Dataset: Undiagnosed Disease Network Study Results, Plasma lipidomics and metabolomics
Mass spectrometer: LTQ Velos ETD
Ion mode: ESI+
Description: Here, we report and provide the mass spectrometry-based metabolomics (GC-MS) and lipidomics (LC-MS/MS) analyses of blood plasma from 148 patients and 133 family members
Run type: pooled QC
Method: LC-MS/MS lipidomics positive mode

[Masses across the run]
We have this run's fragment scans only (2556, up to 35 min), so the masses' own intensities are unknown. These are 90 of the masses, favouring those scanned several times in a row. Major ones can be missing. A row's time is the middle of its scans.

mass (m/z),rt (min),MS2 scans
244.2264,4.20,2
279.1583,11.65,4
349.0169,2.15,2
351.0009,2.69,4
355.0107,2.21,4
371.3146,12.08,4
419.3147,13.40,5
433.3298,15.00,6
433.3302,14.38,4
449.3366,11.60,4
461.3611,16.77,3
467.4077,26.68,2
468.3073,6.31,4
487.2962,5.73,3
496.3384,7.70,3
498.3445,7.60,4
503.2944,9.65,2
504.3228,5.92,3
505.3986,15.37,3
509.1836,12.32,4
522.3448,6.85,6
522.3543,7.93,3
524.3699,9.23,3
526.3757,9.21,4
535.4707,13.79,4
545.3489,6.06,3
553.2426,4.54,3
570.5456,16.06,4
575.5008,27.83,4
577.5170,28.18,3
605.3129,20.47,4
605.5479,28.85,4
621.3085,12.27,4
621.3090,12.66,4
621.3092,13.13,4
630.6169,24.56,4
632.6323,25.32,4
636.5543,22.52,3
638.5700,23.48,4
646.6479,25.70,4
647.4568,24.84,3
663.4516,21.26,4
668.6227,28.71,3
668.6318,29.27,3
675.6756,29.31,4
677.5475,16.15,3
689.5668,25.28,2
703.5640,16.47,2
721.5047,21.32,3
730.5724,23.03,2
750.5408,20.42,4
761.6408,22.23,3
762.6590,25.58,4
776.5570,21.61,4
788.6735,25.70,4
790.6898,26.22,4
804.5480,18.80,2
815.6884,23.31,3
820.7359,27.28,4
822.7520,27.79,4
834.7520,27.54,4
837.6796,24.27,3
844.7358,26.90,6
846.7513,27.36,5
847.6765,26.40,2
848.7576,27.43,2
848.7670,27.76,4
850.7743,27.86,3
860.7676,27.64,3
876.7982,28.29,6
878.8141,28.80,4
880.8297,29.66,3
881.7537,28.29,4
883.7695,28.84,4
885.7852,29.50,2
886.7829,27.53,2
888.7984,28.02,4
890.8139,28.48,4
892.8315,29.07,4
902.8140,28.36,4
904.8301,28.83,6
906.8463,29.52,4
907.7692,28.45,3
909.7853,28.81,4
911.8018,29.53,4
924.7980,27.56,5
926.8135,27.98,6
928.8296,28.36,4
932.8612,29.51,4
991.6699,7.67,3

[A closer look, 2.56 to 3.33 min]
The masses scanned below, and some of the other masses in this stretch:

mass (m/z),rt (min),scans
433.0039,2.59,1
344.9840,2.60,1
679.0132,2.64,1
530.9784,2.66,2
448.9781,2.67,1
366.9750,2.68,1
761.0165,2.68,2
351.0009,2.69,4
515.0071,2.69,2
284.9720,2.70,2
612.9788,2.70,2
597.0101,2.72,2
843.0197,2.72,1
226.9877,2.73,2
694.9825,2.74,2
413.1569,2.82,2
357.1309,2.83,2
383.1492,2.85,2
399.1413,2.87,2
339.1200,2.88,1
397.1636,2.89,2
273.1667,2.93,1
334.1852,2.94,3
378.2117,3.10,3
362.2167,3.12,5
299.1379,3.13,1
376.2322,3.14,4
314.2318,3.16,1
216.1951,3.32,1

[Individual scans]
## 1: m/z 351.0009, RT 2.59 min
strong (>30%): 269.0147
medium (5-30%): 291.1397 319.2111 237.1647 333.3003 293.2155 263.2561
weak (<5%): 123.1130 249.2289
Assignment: Reads as salt cluster ion (C8H12O8Na5+). A better scan would help confirm this.

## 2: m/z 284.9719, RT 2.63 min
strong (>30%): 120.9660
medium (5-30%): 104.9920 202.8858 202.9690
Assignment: Reads as inorganic or metal-containing ion.

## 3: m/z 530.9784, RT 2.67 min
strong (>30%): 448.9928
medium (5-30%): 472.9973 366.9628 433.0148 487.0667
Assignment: Reads as inorganic or metal-containing ion. A better scan would help confirm this.

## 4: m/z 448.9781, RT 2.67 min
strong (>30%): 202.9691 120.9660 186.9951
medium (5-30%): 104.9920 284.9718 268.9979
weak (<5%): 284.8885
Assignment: Reads as inorganic or metal-containing ion.

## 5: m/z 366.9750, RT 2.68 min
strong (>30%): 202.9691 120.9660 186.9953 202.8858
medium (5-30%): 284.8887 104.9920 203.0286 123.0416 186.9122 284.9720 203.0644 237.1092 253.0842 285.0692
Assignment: Reads as salt cluster ion (C6H12O10PNa4+).

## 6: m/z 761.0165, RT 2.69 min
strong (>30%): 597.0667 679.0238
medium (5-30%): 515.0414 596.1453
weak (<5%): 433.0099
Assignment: Reads as salt cluster ion (C18H27O18Na10+). A better scan would help confirm this.

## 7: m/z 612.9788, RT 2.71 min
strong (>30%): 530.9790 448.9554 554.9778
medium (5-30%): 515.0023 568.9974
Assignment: Reads as inorganic or metal-containing ion.

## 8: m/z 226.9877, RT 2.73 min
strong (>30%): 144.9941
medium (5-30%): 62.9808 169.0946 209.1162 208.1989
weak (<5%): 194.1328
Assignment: Reads as salt cluster ion (C4H7O5Na4+). A better scan would help confirm this.

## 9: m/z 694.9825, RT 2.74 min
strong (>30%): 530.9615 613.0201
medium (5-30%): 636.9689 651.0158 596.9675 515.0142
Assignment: Reads as inorganic or metal-containing ion. A better scan would help confirm this.

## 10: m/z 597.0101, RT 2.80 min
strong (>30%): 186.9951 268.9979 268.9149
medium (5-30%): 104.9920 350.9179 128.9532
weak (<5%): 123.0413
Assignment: Reads as salt cluster ion (C14H21O14Na8+).

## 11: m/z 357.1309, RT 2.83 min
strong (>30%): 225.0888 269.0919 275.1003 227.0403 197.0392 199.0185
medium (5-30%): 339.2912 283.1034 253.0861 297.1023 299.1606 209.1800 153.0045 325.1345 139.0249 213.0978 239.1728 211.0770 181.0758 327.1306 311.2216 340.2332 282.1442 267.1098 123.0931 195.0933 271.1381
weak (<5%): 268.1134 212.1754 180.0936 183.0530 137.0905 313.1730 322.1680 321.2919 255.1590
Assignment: Best ion formula, uncertain: C12H25N2O8S+. A better scan would help confirm this.

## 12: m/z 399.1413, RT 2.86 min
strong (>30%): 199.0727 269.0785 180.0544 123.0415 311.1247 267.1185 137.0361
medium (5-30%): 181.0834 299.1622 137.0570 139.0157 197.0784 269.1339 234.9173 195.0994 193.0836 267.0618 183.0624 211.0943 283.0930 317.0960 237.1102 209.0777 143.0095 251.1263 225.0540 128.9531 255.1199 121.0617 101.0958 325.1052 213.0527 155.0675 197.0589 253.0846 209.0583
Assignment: Small ions: 101.0958 C6H13O+.

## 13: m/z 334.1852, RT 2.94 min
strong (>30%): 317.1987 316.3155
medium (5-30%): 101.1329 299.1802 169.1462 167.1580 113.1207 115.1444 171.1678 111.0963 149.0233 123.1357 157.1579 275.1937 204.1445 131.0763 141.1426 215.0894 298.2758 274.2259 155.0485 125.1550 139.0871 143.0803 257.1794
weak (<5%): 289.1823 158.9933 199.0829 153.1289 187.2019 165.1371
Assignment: Ion formula C15H28NO7+; adduct and structure open. A better scan would help confirm this. Some main peaks are unassigned, so the spectrum may be mixed.

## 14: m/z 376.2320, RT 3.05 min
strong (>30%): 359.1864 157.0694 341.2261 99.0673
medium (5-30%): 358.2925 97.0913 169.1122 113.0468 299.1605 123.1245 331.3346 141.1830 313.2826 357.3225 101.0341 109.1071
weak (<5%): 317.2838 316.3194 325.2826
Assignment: Best ion formula, uncertain: C18H34NO7+. A better scan would help confirm this. Some main peaks are unassigned, so the spectrum may be mixed.

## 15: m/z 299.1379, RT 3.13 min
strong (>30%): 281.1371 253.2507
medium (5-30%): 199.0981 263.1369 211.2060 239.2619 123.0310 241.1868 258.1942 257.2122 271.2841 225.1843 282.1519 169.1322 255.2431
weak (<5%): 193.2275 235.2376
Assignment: Best ion formula, uncertain: C17H19N2O3+. A better scan would help confirm this.

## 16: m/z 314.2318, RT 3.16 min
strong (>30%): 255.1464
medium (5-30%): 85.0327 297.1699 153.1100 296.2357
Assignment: Best ion formula, uncertain: C17H32NO4+. A better scan would help confirm this.

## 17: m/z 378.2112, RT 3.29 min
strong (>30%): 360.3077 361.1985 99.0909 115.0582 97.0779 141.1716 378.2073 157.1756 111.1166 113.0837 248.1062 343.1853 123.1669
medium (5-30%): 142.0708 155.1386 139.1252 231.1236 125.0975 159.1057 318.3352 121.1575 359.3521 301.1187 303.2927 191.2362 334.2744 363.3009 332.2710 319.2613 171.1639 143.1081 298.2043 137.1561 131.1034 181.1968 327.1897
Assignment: Best ion formula, uncertain: C17H32NO8+. A better scan would help confirm this. Some main peaks are unassigned, so the spectrum may be mixed.

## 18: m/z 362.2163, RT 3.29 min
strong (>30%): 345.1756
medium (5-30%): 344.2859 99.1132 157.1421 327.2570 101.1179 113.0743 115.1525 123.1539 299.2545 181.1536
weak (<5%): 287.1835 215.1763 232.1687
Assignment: Ion formula C17H32NO7+; adduct and structure open. A better scan would help confirm this.

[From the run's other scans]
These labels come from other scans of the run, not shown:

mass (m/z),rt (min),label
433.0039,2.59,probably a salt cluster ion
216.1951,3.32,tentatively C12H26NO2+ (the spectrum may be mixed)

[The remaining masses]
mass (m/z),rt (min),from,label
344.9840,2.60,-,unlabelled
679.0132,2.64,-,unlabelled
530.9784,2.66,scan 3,probably an inorganic or metal-containing ion
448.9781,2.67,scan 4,probably an inorganic or metal-containing ion
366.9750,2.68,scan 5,probably a salt cluster ion
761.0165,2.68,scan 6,probably a salt cluster ion
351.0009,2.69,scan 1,probably a salt cluster ion
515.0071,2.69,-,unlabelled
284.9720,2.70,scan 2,probably an inorganic or metal-containing ion
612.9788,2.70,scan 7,probably an inorganic or metal-containing ion
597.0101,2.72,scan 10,probably a salt cluster ion
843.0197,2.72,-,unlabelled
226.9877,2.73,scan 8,probably a salt cluster ion
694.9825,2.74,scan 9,probably an inorganic or metal-containing ion
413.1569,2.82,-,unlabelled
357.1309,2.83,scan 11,tentatively C12H25N2O8S+
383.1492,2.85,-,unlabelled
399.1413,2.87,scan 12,unlabelled
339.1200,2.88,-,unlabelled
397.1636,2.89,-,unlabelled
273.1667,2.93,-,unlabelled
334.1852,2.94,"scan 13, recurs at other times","probably C15H28NO7+ (the spectrum may be mixed) (perhaps background, or a peak's tail)"
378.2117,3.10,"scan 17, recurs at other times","tentatively C17H32NO8+ (the spectrum may be mixed) (perhaps background, or a peak's tail)"
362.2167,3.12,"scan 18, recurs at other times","probably C17H32NO7+ (perhaps background, or a peak's tail)"
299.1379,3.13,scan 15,tentatively C17H19N2O3+
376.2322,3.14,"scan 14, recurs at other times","tentatively C18H34NO7+ (the spectrum may be mixed) (perhaps background, or a peak's tail)"
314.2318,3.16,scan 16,tentatively C17H32NO4+